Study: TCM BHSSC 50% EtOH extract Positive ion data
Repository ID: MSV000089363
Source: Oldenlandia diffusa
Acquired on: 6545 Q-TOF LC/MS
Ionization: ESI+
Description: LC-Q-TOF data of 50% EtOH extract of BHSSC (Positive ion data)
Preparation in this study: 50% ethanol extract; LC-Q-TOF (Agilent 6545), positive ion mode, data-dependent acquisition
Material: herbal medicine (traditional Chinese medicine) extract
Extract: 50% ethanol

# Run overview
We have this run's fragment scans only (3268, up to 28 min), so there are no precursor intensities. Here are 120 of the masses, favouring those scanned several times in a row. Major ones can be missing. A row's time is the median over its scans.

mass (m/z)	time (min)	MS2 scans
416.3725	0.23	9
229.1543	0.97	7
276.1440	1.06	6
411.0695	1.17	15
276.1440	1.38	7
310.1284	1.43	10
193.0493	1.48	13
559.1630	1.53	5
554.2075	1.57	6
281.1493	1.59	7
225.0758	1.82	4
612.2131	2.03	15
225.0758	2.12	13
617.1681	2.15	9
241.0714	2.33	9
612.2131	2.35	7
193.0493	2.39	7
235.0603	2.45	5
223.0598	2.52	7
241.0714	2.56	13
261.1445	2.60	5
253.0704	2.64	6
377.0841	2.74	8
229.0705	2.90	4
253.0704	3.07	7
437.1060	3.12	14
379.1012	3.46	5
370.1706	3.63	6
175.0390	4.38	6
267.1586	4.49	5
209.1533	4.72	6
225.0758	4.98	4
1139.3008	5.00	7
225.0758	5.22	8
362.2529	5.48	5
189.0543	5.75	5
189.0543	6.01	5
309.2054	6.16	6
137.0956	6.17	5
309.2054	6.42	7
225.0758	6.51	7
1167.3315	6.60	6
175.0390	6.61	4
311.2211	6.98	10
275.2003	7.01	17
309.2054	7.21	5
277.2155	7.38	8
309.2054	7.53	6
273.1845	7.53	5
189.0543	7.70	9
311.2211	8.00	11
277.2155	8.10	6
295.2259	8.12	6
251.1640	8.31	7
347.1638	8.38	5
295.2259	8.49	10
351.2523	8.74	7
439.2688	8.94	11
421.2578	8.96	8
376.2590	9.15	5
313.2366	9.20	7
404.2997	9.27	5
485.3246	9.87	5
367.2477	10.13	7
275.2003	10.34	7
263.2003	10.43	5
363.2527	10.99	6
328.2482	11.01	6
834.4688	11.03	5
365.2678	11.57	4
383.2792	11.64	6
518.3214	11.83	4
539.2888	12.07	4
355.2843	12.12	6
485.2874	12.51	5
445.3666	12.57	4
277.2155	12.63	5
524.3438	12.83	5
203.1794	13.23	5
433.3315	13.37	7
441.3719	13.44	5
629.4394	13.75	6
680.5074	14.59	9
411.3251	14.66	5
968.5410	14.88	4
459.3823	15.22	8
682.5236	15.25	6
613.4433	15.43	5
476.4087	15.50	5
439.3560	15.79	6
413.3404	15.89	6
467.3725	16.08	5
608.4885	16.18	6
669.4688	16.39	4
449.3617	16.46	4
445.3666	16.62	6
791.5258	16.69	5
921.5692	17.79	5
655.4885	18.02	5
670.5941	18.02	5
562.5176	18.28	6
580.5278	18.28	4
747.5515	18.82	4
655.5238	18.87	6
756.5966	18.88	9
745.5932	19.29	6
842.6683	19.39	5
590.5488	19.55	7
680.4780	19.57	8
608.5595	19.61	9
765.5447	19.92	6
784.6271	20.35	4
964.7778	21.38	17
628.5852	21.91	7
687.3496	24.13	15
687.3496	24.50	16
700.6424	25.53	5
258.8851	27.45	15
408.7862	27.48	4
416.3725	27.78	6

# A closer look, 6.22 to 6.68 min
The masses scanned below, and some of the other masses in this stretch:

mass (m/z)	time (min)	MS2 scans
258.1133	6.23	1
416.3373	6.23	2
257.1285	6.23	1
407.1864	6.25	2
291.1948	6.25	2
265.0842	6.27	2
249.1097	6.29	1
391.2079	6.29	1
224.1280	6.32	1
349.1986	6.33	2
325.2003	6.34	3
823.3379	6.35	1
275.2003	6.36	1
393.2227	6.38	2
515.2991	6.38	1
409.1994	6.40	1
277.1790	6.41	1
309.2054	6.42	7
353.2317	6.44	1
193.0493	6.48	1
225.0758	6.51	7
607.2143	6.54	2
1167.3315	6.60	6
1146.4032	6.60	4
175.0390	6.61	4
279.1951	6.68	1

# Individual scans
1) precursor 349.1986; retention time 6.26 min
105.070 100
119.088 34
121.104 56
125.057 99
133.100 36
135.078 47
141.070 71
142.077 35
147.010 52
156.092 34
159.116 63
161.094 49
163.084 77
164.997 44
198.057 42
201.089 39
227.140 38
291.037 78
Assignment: Fragments with one fitting formula: 159.116 C12H15+, 105.070 C8H9+.

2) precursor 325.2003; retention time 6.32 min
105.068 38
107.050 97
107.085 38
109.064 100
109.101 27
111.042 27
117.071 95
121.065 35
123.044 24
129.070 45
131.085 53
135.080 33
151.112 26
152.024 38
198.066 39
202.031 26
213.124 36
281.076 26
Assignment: Ion formula probably C18H29O5+.

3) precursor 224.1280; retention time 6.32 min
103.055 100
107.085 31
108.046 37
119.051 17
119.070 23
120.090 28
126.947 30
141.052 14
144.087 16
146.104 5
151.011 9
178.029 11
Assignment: Fragments with one fitting formula: 119.070 C5H11O3+, 107.085 C8H11+.

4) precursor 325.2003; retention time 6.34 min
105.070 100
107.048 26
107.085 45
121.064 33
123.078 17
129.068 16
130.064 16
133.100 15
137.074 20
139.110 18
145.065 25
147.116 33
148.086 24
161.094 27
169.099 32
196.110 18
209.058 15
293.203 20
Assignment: Ion formula probably C18H29O5+.
Fragment ions:
105.070: C8H9+
107.048: C7H7O+
107.085: C8H11+
121.064: C8H9O+
139.110: C9H15O+
145.065: C10H9O+
147.116: C11H15+
161.094: C11H13O+

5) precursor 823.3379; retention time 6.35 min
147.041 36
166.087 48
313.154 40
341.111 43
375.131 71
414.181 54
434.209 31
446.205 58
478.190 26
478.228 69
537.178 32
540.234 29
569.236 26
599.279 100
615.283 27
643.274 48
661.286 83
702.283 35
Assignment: Ion formula probably C41H51N4O14+. Likely class: Tetrapyrroles and derivatives.
Fragment ions:
313.154: C18H21N2O3+
341.111: C18H17N2O5+
375.131: C19H21NO7+•
434.209: C30H28NO2+
446.205: C26H28N3O4+
478.190: C20H32NO12+
478.228: C24H34N2O8+•
537.178: C23H29N4O11+
599.279: C28H43N2O12+
643.274: C35H39N4O8+
661.286: C40H41N2O7+
702.283: C34H44N3O13+

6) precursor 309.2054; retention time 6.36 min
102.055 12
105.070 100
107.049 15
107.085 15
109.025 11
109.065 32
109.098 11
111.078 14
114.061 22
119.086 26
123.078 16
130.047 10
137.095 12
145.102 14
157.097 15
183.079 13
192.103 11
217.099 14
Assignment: Ion formula C18H29O4+; adduct and structure open.

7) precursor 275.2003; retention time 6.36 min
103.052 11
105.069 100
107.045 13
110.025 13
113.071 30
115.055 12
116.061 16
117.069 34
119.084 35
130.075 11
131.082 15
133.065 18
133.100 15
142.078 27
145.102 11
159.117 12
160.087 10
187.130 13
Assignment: Fragments with one fitting formula: 119.084 C9H11+, 105.069 C8H9+.

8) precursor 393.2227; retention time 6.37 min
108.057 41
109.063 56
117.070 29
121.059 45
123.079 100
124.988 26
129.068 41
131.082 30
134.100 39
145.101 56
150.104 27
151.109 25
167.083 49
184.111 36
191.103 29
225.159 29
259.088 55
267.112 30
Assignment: Unassigned.

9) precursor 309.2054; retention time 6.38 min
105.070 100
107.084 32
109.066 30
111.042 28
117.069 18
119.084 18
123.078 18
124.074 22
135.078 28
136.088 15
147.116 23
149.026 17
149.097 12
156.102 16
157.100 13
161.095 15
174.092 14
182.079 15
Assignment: Ion formula C18H29O4+; adduct and structure open.

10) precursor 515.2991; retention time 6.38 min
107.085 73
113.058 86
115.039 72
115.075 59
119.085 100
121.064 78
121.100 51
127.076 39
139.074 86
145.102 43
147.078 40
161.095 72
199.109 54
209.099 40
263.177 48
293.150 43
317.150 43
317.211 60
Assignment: Ion formula C30H43O7+; adduct and structure open.

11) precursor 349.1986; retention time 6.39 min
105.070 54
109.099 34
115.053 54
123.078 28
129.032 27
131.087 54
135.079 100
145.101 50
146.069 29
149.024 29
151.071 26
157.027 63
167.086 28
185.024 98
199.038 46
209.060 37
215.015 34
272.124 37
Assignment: Fragments with one fitting formula: 115.053 C9H7+, 105.070 C8H9+.

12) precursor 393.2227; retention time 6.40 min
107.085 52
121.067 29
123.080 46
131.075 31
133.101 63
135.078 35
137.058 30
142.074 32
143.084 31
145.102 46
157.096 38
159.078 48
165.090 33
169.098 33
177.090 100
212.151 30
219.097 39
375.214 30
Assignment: Fragments with one fitting formula: 157.096 C7H13N2O2+, 123.080 C8H11O+, 107.085 C8H11+.

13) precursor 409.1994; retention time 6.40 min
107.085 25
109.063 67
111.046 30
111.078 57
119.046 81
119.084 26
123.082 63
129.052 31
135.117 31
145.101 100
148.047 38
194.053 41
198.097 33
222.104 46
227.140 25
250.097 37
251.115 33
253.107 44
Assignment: Ion formula probably C25H29O5+. Some main peaks are unassigned, so the spectrum may be mixed.

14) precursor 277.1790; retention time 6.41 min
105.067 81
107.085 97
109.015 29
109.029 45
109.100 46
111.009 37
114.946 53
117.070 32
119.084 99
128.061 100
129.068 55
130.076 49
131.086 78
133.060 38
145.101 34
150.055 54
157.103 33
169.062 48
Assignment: Ion formula C17H25O3+; adduct and structure open.

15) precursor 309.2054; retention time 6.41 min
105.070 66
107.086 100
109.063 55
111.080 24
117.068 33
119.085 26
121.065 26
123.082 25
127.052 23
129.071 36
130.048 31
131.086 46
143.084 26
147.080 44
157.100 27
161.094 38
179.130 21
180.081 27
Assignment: Ion formula C18H29O4+; adduct and structure open.

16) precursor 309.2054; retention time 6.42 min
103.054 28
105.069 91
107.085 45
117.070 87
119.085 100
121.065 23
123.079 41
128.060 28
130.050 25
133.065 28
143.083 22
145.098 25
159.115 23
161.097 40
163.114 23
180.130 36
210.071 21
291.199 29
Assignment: Ion formula C18H29O4+; adduct and structure open.
Fragment ions:
103.054: C8H7+
105.069: C8H9+
107.085: C8H11+
117.070: C9H9+
119.085: C9H11+
121.065: C8H9O+
128.060: C10H8+•
133.065: C9H9O+

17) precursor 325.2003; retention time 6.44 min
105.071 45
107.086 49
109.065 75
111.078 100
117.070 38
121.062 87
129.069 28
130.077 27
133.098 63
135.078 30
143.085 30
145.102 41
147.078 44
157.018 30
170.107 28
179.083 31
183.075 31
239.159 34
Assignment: Ion formula probably C18H29O5+. Some main peaks are unassigned, so the spectrum may be mixed.

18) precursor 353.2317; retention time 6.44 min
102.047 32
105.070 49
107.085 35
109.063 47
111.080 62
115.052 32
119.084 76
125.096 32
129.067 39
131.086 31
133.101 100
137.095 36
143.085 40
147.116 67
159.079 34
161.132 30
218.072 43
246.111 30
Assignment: Ion C20H33O5+, likely [M+H]+ of C20H32O5; structure open.
Fragment ions:
105.070: C8H9+
107.085: C8H11+
111.080: C7H11O+
119.084: C9H11+
125.096: C8H13O+
137.095: C9H13O+
143.085: C11H11+
147.116: C11H15+
159.079: C11H11O+
161.132: C12H17+

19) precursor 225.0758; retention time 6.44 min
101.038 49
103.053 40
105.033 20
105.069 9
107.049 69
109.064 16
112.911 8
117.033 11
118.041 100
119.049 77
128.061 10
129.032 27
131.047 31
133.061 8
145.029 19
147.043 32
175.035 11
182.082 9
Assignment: Ion C11H13O5+, likely [M+H]+ of C11H12O5; structure open.
Fragment ions:
101.038: C8H5+
105.033: C7H5O+
105.069: C8H9+
107.049: C7H7O+
109.064: C7H9O+
117.033: C8H5O+
118.041: C8H6O+•
119.049: C8H7O+
128.061: C10H8+•
129.032: C9H5O+
147.043: C9H7O2+

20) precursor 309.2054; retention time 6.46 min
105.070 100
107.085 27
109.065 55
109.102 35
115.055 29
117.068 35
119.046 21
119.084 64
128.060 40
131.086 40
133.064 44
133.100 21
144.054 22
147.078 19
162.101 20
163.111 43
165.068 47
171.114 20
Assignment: Ion formula C18H29O4+; adduct and structure open.
Fragment ions:
105.070: C8H9+
107.085: C8H11+
109.065: C7H9O+
119.084: C9H11+
133.064: C9H9O+
163.111: C11H15O+
165.068: C13H9+

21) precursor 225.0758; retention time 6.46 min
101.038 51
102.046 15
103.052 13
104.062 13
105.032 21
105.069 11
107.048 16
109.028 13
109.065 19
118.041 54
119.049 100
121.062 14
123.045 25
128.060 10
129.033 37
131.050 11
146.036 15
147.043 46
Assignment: Ion C11H13O5+, likely [M+H]+ of C11H12O5; structure open.
Fragment ions:
101.038: C8H5+
102.046: C8H6+•
104.062: C8H8+•
105.032: C7H5O+
105.069: C8H9+
107.048: C7H7O+
109.028: C6H5O2+
109.065: C7H9O+
118.041: C8H6O+•
119.049: C8H7O+
129.033: C9H5O+
146.036: C9H6O2+•
147.043: C9H7O2+

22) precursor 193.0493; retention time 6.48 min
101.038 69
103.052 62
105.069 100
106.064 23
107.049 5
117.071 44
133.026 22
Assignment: Ion formula probably C10H9O4+.
Fragment ions:
101.038: C8H5+
105.069: C8H9+
107.049: C7H7O+

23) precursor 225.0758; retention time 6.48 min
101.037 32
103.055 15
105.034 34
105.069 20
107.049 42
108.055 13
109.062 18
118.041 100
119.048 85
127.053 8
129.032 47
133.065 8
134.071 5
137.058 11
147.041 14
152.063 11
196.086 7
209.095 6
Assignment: [M+H]+ of C11H12O5; a weak lead is Sinapic acid, COc1cc(C=CC(=O)O)cc(OC)c1O or something close to it.
Possible structures for C11H12O5 [M+H]+ (probability):
Sinapic acid, COc1cc(C=CC(=O)O)cc(OC)c1O 19%
something else 81%
Fragment ions:
101.037: C8H5+
103.055: C8H7+
105.034: C7H5O+
105.069: C8H9+
107.049: C7H7O+
118.041: C8H6O+•
119.048: C8H7O+
127.053: C10H7+
129.032: C9H5O+
133.065: C9H9O+
137.058: C8H9O2+

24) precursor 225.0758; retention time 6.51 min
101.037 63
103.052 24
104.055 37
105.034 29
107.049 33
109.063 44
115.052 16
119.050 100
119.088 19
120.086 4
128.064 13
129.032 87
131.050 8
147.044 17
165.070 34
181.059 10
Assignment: Ion formula probably C11H13O5+. Another ion of the same compound would help confirm this.

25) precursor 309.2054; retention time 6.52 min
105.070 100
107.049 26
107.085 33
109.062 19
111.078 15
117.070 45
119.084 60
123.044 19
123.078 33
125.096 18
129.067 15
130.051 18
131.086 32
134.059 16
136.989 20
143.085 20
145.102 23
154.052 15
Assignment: Ion formula C18H29O4+; adduct and structure open.
Fragment ions:
105.070: C8H9+
107.049: C7H7O+
107.085: C8H11+
117.070: C9H9+
119.084: C9H11+
123.044: C7H7O2+
125.096: C8H13O+
143.085: C11H11+

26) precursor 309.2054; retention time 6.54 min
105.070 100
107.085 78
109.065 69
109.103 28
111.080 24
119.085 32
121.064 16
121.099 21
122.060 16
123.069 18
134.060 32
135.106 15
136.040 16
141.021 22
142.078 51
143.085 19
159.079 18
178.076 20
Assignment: Ion formula C18H29O4+; adduct and structure open.
Fragment ions:
105.070: C8H9+
107.085: C8H11+
109.065: C7H9O+
111.080: C7H11O+
119.085: C9H11+
121.064: C8H9O+
142.078: C11H10+•
143.085: C11H11+
159.079: C11H11O+

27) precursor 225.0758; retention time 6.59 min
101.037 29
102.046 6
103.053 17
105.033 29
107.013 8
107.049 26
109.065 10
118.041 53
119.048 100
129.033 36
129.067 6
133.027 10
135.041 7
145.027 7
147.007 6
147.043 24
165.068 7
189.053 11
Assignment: Ion C11H13O5+, likely [M+H]+ of C11H12O5; structure open.
Fragment ions:
101.037: C8H5+
103.053: C8H7+
105.033: C7H5O+
107.049: C7H7O+
109.065: C7H9O+
118.041: C8H6O+•
119.048: C8H7O+
129.033: C9H5O+
133.027: C8H5O2+
145.027: C9H5O2+
147.043: C9H7O2+
189.053: C11H9O3+

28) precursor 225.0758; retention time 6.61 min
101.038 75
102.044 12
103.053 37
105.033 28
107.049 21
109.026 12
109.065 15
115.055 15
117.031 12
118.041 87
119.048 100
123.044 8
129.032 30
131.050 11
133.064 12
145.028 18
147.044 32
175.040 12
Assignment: Ion C11H13O5+, likely [M+H]+ of C11H12O5; structure open.
Fragment ions:
101.038: C8H5+
103.053: C8H7+
105.033: C7H5O+
107.049: C7H7O+
109.065: C7H9O+
118.041: C8H6O+•
119.048: C8H7O+
123.044: C7H7O2+
129.032: C9H5O+
133.064: C9H9O+
145.028: C9H5O2+
147.044: C9H7O2+

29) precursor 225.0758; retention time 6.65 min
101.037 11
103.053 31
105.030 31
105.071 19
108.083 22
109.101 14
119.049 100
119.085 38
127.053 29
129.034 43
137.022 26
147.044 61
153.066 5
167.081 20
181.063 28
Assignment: Ion C11H13O5+, likely [M+H]+ of C11H12O5; structure open. This scan alone may not settle the call.
Fragment ions:
101.037: C8H5+
103.053: C8H7+
109.101: C8H13+
119.049: C8H7O+
119.085: C9H11+
127.053: C10H7+
129.034: C9H5O+
137.022: C7H5O3+
147.044: C9H7O2+

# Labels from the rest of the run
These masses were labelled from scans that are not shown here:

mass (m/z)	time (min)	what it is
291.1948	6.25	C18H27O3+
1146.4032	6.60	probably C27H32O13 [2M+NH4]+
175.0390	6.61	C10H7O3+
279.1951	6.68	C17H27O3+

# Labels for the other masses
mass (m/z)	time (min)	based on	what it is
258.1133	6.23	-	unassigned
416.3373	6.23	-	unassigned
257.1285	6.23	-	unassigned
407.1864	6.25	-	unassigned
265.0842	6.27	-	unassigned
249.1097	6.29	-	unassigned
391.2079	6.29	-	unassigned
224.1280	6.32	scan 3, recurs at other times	unassigned (perhaps background, or a peak's tail)
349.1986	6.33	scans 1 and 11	unassigned
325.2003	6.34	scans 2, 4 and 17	tentatively C18H29O5+
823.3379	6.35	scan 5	tentatively C41H51N4O14+
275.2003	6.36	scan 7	unassigned
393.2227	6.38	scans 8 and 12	unassigned
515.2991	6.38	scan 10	probably C30H43O7+
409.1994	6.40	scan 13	tentatively C25H29O5+ (the spectrum may be mixed)
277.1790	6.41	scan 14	probably C17H25O3+
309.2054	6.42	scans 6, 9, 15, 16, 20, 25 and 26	probably C18H29O4+
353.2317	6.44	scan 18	probably C20H32O5 [M+H]+
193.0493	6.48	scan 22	tentatively C10H9O4+
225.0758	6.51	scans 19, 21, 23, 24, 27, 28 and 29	tentatively Sinapic acid or an isomer, C11H12O5 [M+H]+
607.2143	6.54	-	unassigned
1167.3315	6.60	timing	probably [2M+K]+ of the molecule that gives 1146.4032 (C27H32O13)

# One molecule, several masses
- At 6.60 min, 2 masses probably come from one molecule, C27H32O13: 1146.4032 [2M+NH4]+ and 1167.3315 [2M+K]+.